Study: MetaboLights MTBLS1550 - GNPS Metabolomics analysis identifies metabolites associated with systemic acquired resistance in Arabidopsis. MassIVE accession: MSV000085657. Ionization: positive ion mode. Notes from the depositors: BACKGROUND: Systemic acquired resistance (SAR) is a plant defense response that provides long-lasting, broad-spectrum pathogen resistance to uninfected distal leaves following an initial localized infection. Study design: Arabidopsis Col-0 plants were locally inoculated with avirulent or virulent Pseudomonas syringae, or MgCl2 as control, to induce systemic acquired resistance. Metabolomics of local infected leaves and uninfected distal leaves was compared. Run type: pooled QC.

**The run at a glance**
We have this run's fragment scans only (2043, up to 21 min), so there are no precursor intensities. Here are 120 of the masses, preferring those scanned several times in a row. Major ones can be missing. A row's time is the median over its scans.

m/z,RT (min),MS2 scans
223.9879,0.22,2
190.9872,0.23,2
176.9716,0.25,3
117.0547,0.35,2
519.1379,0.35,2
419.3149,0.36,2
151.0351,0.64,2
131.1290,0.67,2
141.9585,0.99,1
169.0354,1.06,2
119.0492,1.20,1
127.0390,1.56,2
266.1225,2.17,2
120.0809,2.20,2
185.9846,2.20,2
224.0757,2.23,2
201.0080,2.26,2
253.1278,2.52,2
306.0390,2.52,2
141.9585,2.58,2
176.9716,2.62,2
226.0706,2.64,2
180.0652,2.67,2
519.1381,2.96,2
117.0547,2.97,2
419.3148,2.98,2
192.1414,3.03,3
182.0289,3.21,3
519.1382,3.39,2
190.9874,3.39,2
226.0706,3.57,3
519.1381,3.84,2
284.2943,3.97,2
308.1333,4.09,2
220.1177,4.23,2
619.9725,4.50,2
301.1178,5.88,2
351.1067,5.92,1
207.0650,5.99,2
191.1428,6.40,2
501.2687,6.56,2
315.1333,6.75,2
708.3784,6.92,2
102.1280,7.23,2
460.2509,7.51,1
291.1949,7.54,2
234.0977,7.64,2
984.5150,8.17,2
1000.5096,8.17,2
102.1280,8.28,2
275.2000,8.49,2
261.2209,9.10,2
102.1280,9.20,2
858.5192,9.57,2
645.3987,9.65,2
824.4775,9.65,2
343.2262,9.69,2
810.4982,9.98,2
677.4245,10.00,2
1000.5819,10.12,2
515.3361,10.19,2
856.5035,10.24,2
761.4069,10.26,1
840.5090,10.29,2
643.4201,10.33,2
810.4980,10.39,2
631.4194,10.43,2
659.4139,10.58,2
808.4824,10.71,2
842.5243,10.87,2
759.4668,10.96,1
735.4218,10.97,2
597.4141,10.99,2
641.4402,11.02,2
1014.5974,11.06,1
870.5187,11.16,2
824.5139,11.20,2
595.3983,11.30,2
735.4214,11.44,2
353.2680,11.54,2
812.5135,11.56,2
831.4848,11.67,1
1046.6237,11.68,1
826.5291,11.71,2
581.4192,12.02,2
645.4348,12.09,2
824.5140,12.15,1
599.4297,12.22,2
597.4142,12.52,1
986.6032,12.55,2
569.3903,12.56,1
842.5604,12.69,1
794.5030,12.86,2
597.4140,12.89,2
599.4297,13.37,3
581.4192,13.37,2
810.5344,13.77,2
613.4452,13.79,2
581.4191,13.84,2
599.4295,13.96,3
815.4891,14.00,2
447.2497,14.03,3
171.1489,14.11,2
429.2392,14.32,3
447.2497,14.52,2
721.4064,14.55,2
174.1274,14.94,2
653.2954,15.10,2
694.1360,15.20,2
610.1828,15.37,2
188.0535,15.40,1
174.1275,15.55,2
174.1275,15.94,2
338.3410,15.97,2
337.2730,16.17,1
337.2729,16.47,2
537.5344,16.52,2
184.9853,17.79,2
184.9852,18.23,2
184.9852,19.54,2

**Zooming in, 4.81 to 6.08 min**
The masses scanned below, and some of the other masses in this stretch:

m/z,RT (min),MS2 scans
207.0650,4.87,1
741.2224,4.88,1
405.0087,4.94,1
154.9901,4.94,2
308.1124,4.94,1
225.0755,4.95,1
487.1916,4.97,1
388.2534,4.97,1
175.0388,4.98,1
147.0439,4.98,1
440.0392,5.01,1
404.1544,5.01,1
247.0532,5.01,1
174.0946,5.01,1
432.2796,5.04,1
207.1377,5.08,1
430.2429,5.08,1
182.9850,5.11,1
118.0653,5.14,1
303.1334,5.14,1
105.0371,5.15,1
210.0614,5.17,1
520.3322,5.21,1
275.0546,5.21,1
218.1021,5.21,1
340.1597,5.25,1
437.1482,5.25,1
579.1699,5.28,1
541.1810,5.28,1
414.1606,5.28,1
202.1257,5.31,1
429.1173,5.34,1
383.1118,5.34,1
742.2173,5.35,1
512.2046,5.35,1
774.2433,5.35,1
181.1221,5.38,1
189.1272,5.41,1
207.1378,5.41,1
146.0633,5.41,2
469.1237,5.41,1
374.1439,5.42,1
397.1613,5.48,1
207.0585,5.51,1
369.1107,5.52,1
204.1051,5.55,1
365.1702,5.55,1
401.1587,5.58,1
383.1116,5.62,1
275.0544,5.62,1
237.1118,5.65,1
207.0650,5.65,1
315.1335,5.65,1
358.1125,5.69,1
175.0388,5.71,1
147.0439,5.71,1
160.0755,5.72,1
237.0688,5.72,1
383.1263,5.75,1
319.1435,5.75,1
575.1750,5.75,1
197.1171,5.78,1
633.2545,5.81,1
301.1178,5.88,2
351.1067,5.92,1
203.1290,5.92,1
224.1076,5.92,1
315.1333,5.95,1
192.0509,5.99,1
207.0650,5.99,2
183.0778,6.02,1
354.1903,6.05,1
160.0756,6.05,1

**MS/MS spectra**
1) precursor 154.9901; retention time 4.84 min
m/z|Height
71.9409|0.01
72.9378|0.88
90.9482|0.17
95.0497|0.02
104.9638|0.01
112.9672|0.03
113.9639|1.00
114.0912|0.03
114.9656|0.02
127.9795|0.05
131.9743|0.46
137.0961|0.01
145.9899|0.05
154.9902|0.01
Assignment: Likely inorganic or metal-containing ion.

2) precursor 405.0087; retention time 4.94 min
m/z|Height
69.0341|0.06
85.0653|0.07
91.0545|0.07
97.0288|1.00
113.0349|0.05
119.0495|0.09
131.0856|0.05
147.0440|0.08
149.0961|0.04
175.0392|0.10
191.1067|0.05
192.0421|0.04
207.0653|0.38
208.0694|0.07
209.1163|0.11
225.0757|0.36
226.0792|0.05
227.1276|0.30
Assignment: [M+H]+ of C9H14N2O12P2; best candidate, uncertain: Uridine 5'-diphosphate, O=c1ccn(C2OC(COP(=O)(O)OP(=O)(O)O)C(O)C2O)c(=O)[nH]1.
Chance of each structure for C9H14N2O12P2 [M+H]+: Uridine 5'-diphosphate, O=c1ccn(C2OC(COP(=O)(O)OP(=O)(O)O)C(O)C2O)c(=O)[nH]1, p=59%; O=c1cc(P(=O)(O)O)n(C2OC(COP(=O)(O)O)C(O)C2O)c(=O)[nH]1, p=5%; not listed, p=36%
Annotated peaks: 69.0341 = C4H5O+; 85.0653 = C5H9O+; 91.0545 = C7H7+; 97.0288 = C5H5O2+; 113.0349 = C4H5N2O2+; 119.0495 = C8H7O+

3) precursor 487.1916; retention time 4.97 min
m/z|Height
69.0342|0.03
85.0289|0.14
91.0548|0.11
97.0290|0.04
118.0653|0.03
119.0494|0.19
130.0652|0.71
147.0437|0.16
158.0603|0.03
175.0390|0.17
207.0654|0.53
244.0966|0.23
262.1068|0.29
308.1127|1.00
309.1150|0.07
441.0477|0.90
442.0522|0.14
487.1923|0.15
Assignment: Ion C21H31N2O11+, likely [M+NH4]+ of C21H27NO11; structure open. A better scan would help confirm this.
Annotated peaks: 85.0289 = C4H5O2+; 91.0548 = C7H7+; 119.0494 = C8H7O+; 130.0652 = C9H8N+; 147.0437 = C9H7O2+; 175.0390 = C10H7O3+; 207.0654 = C11H11O4+; 244.0966 = C14H14NO3+; 308.1127 = C15H18NO6+; 487.1923 = C21H31N2O11+ precursor

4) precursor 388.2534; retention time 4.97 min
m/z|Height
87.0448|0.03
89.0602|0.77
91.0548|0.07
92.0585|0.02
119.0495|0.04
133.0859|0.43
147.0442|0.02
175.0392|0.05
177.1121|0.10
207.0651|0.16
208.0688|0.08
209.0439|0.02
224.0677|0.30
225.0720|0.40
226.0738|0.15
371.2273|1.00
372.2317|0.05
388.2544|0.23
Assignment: Likely Octaethylene glycol, OCCOCCOCCOCCOCCOCCOCCOCCO (C16H34O9, [M+NH4]+).
Chance of each structure for C16H34O9 [M+NH4]+: Octaethylene glycol, OCCOCCOCCOCCOCCOCCOCCOCCO, p=87%; not listed, p=13%
Annotated peaks: 89.0602 = C4H9O2+; 91.0548 = C7H7+; 119.0495 = C8H7O+; 133.0859 = C6H13O3+; 177.1121 = C8H17O4+; 371.2273 = C16H35O9+ loss of NH3; 388.2544 = C16H38NO9+ precursor

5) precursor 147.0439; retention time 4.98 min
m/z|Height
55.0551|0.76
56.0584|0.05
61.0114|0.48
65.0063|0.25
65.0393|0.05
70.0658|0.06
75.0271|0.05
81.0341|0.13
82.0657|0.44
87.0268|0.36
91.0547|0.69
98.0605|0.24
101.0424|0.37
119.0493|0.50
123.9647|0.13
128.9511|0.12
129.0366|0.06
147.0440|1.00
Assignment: Ion formula C9H7O2+; adduct and structure open.

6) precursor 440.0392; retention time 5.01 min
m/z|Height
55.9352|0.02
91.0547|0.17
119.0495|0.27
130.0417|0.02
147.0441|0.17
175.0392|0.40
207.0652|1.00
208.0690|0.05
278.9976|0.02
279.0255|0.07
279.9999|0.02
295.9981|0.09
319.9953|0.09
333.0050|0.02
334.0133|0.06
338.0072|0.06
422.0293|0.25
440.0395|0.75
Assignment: Neutral losses: H2O to 422.0293. Low-mass fragments fit 91.0547 C7H7+. Possible markers: 91.0547 (benzyl or tropylium). Formula candidates: C16H14N3O10S+, score 0.43.

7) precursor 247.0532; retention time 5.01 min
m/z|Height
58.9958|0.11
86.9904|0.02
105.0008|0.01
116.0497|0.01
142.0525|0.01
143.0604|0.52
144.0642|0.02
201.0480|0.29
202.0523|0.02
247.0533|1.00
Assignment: [M+H]+ of C12H10N2O2S; best candidate, uncertain: Dihydrocamalexic acid, O=C(O)C1CSC(c2c[nH]c3ccccc23)=N1.
Chance of each structure for C12H10N2O2S [M+H]+: Dihydrocamalexic acid, O=C(O)C1CSC(c2c[nH]c3ccccc23)=N1, p=53%; O=C(O)C1CSC(c2cccc3[nH]ccc23)=N1, p=3%; not listed, p=44%
Annotated peaks: 58.9958 = C2H3S+; 86.9904 = C3H3OS+; 143.0604 = C9H7N2+; 201.0480 = C11H9N2S+ loss of CH2O2; 247.0533 = C12H11N2O2S+ precursor

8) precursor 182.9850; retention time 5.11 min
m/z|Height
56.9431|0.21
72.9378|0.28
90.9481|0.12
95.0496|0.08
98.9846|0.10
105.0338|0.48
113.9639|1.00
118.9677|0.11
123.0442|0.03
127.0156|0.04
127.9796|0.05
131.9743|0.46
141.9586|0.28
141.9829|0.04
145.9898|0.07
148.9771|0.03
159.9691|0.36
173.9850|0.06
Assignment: Likely inorganic or metal-containing ion.

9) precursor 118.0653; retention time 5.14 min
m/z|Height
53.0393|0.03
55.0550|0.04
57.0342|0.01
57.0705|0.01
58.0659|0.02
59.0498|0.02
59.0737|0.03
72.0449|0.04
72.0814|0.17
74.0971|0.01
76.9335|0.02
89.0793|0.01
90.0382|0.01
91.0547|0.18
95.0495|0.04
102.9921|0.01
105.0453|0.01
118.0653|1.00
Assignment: Tentative composition C8H8N+.

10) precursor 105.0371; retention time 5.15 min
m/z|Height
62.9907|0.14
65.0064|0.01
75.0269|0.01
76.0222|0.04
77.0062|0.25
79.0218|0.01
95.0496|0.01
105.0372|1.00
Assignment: Ion C4H9OS+, likely [M+H]+ of C4H8OS; structure open.
Chance of each structure for C4H8OS [M+H]+: tetrahydrothiophene 1-oxide, O=S1CCCC1, p=38%; not listed, p=62%
Annotated peaks: 62.9907 = CH3OS+ loss of C3H6; 75.0269 = C3H7S+ loss of CH2O; 77.0062 = C2H5OS+ loss of C2H4; 79.0218 = C2H7OS+ loss of C2H2; 105.0372 = C4H9OS+ precursor

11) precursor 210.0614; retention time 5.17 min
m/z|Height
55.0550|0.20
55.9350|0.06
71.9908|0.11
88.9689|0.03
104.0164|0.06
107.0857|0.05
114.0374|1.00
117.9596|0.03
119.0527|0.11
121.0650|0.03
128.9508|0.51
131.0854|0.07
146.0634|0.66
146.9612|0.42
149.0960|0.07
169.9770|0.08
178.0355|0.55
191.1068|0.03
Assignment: Ion C7H16NO2S2+, likely [M+H]+ of C7H15NO2S2; structure open. A better scan would help confirm this.
Annotated peaks: 55.0550 = C4H7+; 71.9908 = C2H2NS+; 104.0164 = C3H6NOS+; 114.0374 = C5H8NS+; 119.0527 = C5H11OS+ loss of C2H5NOS; 146.0634 = C6H12NOS+ loss of CH4OS; 178.0355 = C6H12NOS2+ loss of CH4O

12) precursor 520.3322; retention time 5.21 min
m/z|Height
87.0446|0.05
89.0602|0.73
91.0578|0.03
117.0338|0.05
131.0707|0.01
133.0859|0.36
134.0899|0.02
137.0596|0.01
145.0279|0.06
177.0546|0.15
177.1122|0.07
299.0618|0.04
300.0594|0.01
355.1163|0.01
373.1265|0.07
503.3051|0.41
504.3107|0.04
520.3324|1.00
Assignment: Best structure, with high confidence: undecaethylene glycol, OCCOCCOCCOCCOCCOCCOCCOCCOCCOCCOCCO (C22H46O12, [M+NH4]+). Likely class: Organooxygen compounds.
Chance of each structure for C22H46O12 [M+NH4]+: undecaethylene glycol, OCCOCCOCCOCCOCCOCCOCCOCCOCCOCCOCCO, p=92%; not listed, p=8%
Annotated peaks: 87.0446 = C4H7O2+; 89.0602 = C4H9O2+; 117.0338 = C8H5O+; 133.0859 = C6H13O3+; 145.0279 = C9H5O2+; 177.0546 = C10H9O3+; 177.1122 = C8H17O4+; 520.3324 = C22H50NO12+ precursor

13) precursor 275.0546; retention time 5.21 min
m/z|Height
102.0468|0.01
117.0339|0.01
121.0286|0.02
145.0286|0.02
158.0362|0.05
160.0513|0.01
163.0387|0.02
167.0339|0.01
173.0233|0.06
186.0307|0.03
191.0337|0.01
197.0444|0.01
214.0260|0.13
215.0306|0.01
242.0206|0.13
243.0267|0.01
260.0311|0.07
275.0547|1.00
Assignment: Ion C14H11O6+, likely [M+H]+ of C14H10O6; structure open.
Annotated peaks: 117.0339 = C8H5O+; 121.0286 = C7H5O2+; 145.0286 = C9H5O2+; 158.0362 = C10H6O2+•; 163.0387 = C9H7O3+; 167.0339 = C8H7O4+; 186.0307 = C11H6O3+•; 191.0337 = C10H7O4+ loss of C4H4O2; 260.0311 = C13H8O6+•; 275.0547 = C14H11O6+ precursor

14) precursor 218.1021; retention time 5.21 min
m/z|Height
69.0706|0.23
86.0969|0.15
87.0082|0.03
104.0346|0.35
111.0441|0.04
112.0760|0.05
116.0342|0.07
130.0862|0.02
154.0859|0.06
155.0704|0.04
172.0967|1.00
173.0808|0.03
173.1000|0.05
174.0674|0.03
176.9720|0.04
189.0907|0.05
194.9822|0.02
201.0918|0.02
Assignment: Ion C9H16NO5+, likely [M+H]+ of C9H15NO5; structure open.
Chance of each structure for C9H15NO5 [M+H]+: 2-[(2-carboxyacetyl)amino]-3-methylpentanoic acid, CCC(C)C(NC(=O)CC(=O)O)C(=O)O (in silico), p=19%; not listed, p=81%
Annotated peaks: 69.0706 = C5H9+; 86.0969 = C5H12N+; 104.0346 = C3H6NO3+; 112.0760 = C6H10NO+; 116.0342 = C4H6NO3+; 154.0859 = C8H12NO2+ loss of CH2O2 + H2O; 172.0967 = C8H14NO3+ loss of CH2O2

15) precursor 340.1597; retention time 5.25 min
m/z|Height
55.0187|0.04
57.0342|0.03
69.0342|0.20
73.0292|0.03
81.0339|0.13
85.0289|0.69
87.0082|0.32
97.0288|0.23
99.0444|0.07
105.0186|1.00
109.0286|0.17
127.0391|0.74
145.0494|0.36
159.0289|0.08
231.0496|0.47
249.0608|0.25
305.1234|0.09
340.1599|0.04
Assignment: Ion C13H26NO9+, likely [M+NH4]+ of C13H22O9; structure open.
Chance of each structure for C13H22O9 [M+NH4]+: CCCCOC1OC(COC(=O)CC(=O)O)C(O)C(O)C1O (in silico), p=11%; CC(C)COC1OC(COC(=O)CC(=O)O)C(O)C(O)C1O (in silico), p=3%; not listed, p=86%
Annotated peaks: 69.0342 = C4H5O+; 81.0339 = C5H5O+; 85.0289 = C4H5O2+; 87.0082 = C3H3O3+; 97.0288 = C5H5O2+; 99.0444 = C5H7O2+; 105.0186 = C3H5O4+; 109.0286 = C6H5O2+; 127.0391 = C6H7O3+; 145.0494 = C6H9O4+; 159.0289 = C6H7O5+; 305.1234 = C13H21O8+ loss of H2O + NH3; 340.1599 = C13H26NO9+ precursor

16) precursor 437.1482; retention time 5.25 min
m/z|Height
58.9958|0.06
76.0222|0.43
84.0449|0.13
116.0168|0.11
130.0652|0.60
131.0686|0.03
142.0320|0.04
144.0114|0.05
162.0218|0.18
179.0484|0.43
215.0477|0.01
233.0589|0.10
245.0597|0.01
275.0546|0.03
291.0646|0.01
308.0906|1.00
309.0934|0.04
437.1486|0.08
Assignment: Level 2: C19H24N4O6S | [M+H]+ | O=C(O)CNC(=O)C(CS)NC(=O)CCC(NCc1c[nH]c2ccccc12)C(=O)O.
Annotated peaks: 76.0222 = C2H6NS+; 84.0449 = C4H6NO+; 116.0168 = C4H6NOS+; 130.0652 = C9H8N+ indolylmethyl (quinolinium); 142.0320 = C6H8NOS+; 144.0114 = C5H6NO2S+; 162.0218 = C5H8NO3S+; 179.0484 = C5H11N2O3S+; 233.0589 = C8H13N2O4S+; 291.0646 = C10H15N2O6S+; 437.1486 = C19H25N4O6S+ precursor

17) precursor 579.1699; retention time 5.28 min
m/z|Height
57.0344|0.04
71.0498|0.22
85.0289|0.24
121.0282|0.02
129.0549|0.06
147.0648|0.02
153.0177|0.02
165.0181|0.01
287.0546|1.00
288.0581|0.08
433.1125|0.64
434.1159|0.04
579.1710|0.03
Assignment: C27H30O14, seen as [M+H]+. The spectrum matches Kaempferitrin, CC1OC(Oc2cc(O)c3c(=O)c(OC4OC(C)C(O)C(O)C4O)c(-c4ccc(O)cc4)oc3c2)C(O)C(O)C1O (MSI level 2). Regioisomers cannot be ruled out by MS2.
Annotated peaks: 71.0498 = C4H7O+; 85.0289 = C4H5O2+; 129.0549 = C6H9O3+; 147.0648 = C6H11O4+; 153.0177 = C7H5O4+; 287.0546 = C15H11O6+; 433.1125 = C21H21O10+; 579.1710 = C27H31O14+ precursor

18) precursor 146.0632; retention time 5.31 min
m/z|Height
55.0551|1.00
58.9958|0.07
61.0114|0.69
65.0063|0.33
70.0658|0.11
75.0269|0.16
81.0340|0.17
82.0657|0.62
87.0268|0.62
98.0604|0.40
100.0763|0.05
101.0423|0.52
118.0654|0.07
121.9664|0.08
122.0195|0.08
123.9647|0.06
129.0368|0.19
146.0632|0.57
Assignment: [M+H]+ of C6H11NOS; best candidate, uncertain: 5-methylsulfinylpentyl nitrile, C[S+]([O-])CCCCC#N.
Chance of each structure for C6H11NOS [M+H]+: 5-methylsulfinylpentyl nitrile, C[S+]([O-])CCCCC#N, p=66%; not listed, p=34%
Annotated peaks: 55.0551 = C4H7+ loss of C2H5NOS; 58.9958 = C2H3S+ loss of C4H9NO; 61.0114 = C2H5S+ loss of C4H7NO; 65.0063 = CH5OS+ loss of C5H7N; 70.0658 = C4H8N+ loss of C2H4OS; 75.0269 = C3H7S+ loss of C3H5NO; 81.0340 = C5H5O+; 82.0657 = C5H8N+ loss of CH4OS; 87.0268 = C4H7S+ loss of C2H5NO; 98.0604 = C5H8NO+ loss of CH4S; 100.0763 = C5H10NO+ loss of CH2S; 101.0423 = C5H9S+ loss of CH3NO; 129.0368 = C6H9OS+ loss of NH3; 146.0632 = C6H12NOS+ precursor

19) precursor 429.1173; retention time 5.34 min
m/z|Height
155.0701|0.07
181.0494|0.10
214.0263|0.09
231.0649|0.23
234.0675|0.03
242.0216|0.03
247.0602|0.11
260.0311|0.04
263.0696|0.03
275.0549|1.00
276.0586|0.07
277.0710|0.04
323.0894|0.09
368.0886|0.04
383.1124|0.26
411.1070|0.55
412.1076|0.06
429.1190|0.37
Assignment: Ion C22H21O9+, likely [M+H]+ of C22H20O9; structure open.
Chance of each structure for C22H22O10 [M+H-H2O]+: COc1cc(C2c3c(cc(OC)c(O)c3OC)C=C(C(=O)O)C2C(=O)O)cc(OC)c1O, p=18%; not listed, p=82%
Annotated peaks: 155.0701 = C8H11O3+; 181.0494 = C9H9O4+; 231.0649 = C13H11O4+; 247.0602 = C13H11O5+; 275.0549 = C14H11O6+; 277.0710 = C14H13O6+; 383.1124 = C21H19O7+ loss of CH2O2; 411.1070 = C22H19O8+ loss of H2O; 429.1190 = C22H21O9+ precursor

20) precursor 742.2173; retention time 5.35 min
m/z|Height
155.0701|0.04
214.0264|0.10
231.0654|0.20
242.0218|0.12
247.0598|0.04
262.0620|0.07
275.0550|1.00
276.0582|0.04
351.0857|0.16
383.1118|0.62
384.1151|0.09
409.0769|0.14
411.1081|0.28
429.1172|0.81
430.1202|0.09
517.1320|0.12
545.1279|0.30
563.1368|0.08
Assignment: Ion C32H40NO19+, likely [M+NH4]+ of C32H36O19; structure open.
Annotated peaks: 231.0654 = C13H11O4+; 247.0598 = C13H11O5+; 275.0550 = C14H11O6+; 351.0857 = C20H15O6+; 409.0769 = C18H17O11+; 411.1081 = C22H19O8+; 429.1172 = C22H21O9+

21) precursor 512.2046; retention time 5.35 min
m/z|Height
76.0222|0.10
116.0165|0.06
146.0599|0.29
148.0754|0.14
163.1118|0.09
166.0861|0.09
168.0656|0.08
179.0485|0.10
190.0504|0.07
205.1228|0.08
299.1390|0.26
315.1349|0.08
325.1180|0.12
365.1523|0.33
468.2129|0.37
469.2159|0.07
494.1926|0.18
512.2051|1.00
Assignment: Low-mass fragments fit 168.0656 C8H10NO3+, 163.1118 C11H15O+.

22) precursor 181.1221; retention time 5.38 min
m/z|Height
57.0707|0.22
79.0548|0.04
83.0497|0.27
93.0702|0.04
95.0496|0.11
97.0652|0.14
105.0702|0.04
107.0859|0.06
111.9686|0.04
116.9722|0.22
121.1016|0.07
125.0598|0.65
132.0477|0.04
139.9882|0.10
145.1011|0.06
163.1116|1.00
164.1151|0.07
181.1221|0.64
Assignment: Ion formula C11H17O2+; adduct and structure open.
Annotated peaks: 57.0707 = C4H9+; 79.0548 = C6H7+; 83.0497 = C5H7O+ loss of C6H10O; 95.0496 = C6H7O+ loss of C5H10O; 97.0652 = C6H9O+ loss of C5H8O; 107.0859 = C8H11+ loss of C3H6O2; 121.1016 = C9H13+ loss of C2H4O2; 125.0598 = C7H9O2+ loss of C4H8; 145.1011 = C11H13+ loss of 2 H2O; 163.1116 = C11H15O+ loss of H2O; 181.1221 = C11H17O2+ precursor

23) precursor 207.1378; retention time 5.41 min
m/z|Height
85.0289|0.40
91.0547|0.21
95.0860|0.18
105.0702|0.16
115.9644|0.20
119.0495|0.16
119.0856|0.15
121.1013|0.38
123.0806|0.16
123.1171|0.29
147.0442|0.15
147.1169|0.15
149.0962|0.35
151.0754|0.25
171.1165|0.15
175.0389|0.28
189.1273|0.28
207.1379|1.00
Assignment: Ion formula C13H19O2+; adduct and structure open.
Annotated peaks: 85.0289 = C4H5O2+; 91.0547 = C7H7+; 95.0860 = C7H11+; 105.0702 = C8H9+; 119.0495 = C8H7O+ loss of C5H12O; 119.0856 = C9H11+ loss of C4H8O2; 121.1013 = C9H13+ loss of C4H6O2; 123.0806 = C8H11O+ loss of C5H8O; 123.1171 = C9H15+ loss of C4H4O2; 147.1169 = C11H15+ loss of C2H4O2; 149.0962 = C10H13O+ loss of C3H6O; 151.0754 = C9H11O2+ loss of C4H8; 171.1165 = C13H15+ loss of 2 H2O; 189.1273 = C13H17O+ loss of H2O; 207.1379 = C13H19O2+ precursor

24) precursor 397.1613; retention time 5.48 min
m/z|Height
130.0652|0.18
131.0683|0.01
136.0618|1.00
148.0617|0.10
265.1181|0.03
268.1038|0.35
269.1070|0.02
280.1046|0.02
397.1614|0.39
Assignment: Ion C19H21N6O4+, likely [M+H]+ of C19H20N6O4; structure open. Likely class: Purine nucleosides.
Chance of each structure for C19H20N6O4 [M+H]+: OCC1OC(n2cnc3c(NCc4c[nH]c5ccccc45)ncnc32)C(O)C1O (in silico), p=22%; not listed, p=78%
Annotated peaks: 130.0652 = C9H8N+; 136.0618 = C5H6N5+; 268.1038 = C10H14N5O4+; 397.1614 = C19H21N6O4+ precursor

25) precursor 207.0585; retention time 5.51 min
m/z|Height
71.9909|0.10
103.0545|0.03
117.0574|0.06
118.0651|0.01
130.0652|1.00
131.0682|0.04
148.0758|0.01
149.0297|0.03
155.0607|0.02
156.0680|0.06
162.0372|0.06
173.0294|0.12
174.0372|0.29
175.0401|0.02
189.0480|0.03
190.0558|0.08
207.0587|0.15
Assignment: Ion formula C10H11N2OS+; adduct and structure open.
Annotated peaks: 71.9909 = C2H2NS+; 130.0652 = C9H8N+ loss of CH3NOS; 162.0372 = C9H8NS+ loss of CH3NO; 173.0294 = C10H7NS+•; 207.0587 = C10H11N2OS+ precursor

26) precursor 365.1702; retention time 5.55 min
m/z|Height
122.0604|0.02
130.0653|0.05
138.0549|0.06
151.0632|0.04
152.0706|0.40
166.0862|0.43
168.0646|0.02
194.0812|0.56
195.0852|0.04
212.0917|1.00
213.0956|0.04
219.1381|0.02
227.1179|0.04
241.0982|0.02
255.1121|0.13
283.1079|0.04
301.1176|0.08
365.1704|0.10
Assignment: Tentative composition C18H25N2O6+.
Annotated peaks: 130.0653 = C9H8N+; 138.0549 = C7H8NO2+; 152.0706 = C8H10NO2+; 166.0862 = C9H12NO2+; 194.0812 = C10H12NO3+; 212.0917 = C10H14NO4+; 365.1704 = C18H25N2O6+ precursor

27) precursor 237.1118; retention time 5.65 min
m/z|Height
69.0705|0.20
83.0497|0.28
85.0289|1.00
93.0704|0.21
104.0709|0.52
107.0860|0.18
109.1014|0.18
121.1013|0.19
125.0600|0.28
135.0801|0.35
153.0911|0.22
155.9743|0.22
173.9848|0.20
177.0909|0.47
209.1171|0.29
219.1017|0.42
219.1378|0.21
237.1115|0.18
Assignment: Ion C13H17O4+, likely [M+H]+ of C13H16O4; structure open.
Annotated peaks: 69.0705 = C5H9+; 83.0497 = C5H7O+; 85.0289 = C4H5O2+; 93.0704 = C7H9+; 107.0860 = C8H11+; 109.1014 = C8H13+; 121.1013 = C9H13+; 125.0600 = C7H9O2+; 135.0801 = C9H11O+; 153.0911 = C9H13O2+ loss of C4H4O2; 177.0909 = C11H13O2+ loss of C2H4O2; 209.1171 = C12H17O3+ loss of CO; 219.1017 = C13H15O3+ loss of H2O; 237.1115 = C13H17O4+ precursor

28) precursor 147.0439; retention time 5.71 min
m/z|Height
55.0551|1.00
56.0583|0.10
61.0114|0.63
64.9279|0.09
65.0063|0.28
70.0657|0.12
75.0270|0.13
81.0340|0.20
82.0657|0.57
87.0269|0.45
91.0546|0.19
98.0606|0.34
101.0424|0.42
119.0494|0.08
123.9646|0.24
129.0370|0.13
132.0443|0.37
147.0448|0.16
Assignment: Low-mass fragments fit 98.0606 C5H8NO+, 91.0546 C7H7+, 82.0657 C5H8N+, 81.0340 C5H5O+, 70.0657 C4H8N+. Possible markers: 91.0546 (benzyl or tropylium).

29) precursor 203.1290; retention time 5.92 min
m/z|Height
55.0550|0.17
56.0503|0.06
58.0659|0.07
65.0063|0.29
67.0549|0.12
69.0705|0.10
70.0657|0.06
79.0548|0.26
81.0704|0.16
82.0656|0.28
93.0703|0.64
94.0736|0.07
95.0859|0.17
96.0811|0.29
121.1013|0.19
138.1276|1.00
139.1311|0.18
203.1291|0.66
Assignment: Likely 9-methanesulfinylnonanenitrile, C[S+]([O-])CCCCCCCCC#N (C10H19NOS, [M+H]+). The selected precursor is its M+1 isotope peak.

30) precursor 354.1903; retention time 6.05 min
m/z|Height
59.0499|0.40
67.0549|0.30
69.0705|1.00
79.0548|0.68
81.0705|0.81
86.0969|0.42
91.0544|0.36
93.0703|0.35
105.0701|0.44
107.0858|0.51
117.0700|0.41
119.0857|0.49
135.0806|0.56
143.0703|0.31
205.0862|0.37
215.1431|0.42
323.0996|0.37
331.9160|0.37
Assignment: Ion C18H28NO6+, likely [M+H]+ of C18H27NO6; structure open.
Annotated peaks: 59.0499 = C3H7O+; 67.0549 = C5H7+; 69.0705 = C5H9+; 79.0548 = C6H7+; 81.0705 = C6H9+; 86.0969 = C5H12N+; 91.0544 = C7H7+; 93.0703 = C7H9+; 105.0701 = C8H9+; 107.0858 = C8H11+; 117.0700 = C9H9+; 119.0857 = C9H11+; 135.0806 = C9H11O+; 143.0703 = C7H11O3+; 205.0862 = C12H13O3+; 215.1431 = C15H19O+

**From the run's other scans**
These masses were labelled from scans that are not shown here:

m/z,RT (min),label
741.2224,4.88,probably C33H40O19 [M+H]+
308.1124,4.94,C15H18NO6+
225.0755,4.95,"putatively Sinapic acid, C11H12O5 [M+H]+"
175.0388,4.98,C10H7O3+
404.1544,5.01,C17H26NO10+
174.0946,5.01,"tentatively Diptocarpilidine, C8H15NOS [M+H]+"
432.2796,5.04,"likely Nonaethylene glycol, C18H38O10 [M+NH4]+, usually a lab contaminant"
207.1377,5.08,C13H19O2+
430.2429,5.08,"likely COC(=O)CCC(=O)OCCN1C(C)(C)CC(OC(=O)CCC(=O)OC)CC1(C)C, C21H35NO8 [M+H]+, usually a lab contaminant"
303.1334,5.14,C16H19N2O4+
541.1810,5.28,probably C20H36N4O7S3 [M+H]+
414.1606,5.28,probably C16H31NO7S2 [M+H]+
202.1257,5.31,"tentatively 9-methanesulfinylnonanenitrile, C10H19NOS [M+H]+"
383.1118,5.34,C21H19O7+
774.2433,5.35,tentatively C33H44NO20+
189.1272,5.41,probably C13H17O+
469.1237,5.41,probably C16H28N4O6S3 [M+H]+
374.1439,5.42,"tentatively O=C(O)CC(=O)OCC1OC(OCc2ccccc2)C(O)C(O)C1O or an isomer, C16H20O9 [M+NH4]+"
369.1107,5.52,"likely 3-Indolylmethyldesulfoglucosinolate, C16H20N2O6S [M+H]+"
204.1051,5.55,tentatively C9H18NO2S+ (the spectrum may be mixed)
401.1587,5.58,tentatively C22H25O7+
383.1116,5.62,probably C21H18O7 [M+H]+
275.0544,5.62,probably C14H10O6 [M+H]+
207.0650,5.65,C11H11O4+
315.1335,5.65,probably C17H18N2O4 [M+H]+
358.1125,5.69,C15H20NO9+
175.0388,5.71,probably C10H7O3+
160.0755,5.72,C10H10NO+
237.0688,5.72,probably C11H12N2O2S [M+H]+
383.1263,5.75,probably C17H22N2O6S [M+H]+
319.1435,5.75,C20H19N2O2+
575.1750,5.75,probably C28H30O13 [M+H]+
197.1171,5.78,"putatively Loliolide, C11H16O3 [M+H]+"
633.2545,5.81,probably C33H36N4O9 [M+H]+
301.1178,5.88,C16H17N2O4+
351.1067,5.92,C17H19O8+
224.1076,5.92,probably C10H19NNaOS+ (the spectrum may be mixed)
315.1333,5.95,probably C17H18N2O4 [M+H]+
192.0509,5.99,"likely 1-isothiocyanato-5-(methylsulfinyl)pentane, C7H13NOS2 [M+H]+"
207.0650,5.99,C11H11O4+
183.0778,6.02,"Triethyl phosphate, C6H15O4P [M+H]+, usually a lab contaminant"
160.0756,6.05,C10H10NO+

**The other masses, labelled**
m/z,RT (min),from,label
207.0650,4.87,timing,probably [M+H-H2O]+ of the molecule that gives 225.0755 (putatively Sinapic acid)
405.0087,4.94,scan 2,"tentatively Uridine 5'-diphosphate, C9H14N2O12P2 [M+H]+"
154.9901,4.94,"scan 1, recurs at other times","probably an inorganic or metal-containing ion (perhaps background, or a peak's tail)"
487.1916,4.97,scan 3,probably C21H27NO11 [M+NH4]+
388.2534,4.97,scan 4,"likely Octaethylene glycol, C16H34O9 [M+NH4]+, usually a lab contaminant"
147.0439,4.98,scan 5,probably C9H7O2+
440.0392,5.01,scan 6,unknown
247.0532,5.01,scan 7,"tentatively Dihydrocamalexic acid, C12H10N2O2S [M+H]+"
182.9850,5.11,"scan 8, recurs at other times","probably an inorganic or metal-containing ion (perhaps background, or a peak's tail)"
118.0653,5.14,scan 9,tentatively C8H8N+
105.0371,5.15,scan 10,probably C4H8OS [M+H]+
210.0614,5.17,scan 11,probably C7H15NO2S2 [M+H]+
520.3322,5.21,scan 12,"undecaethylene glycol, C22H46O12 [M+NH4]+, usually a lab contaminant"
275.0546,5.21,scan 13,probably C14H10O6 [M+H]+
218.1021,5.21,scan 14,probably C9H15NO5 [M+H]+
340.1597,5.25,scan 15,probably C13H22O9 [M+NH4]+
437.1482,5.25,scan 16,"putatively O=C(O)CNC(=O)C(CS)NC(=O)CCC(NCc1c[nH]c2ccccc12)C(=O)O, C19H24N4O6S [M+H]+"
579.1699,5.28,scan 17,"putatively Kaempferitrin or an isomer, C27H30O14 [M+H]+"
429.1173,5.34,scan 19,probably C22H20O9 [M+H]+
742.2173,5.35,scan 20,probably C32H36O19 [M+NH4]+
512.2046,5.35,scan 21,unknown
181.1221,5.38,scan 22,C11H17O2+
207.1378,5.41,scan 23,C13H19O2+
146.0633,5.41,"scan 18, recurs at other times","tentatively 5-methylsulfinylpentyl nitrile, C6H11NOS [M+H]+ (perhaps background, or a peak's tail)"
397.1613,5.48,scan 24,probably C19H20N6O4 [M+H]+
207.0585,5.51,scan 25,C10H11N2OS+
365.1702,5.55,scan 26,tentatively C18H25N2O6+
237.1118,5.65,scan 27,probably C13H16O4 [M+H]+
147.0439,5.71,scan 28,unknown
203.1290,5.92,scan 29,perhaps an isotope peak of C10H20NOS+
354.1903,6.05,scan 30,probably C18H27NO6 [M+H]+

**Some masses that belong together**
- At 4.95 min, 2 masses probably come from one molecule, putatively Sinapic acid (C11H12O5): 225.0755 [M+H]+ and 207.0650 [M+H-H2O]+.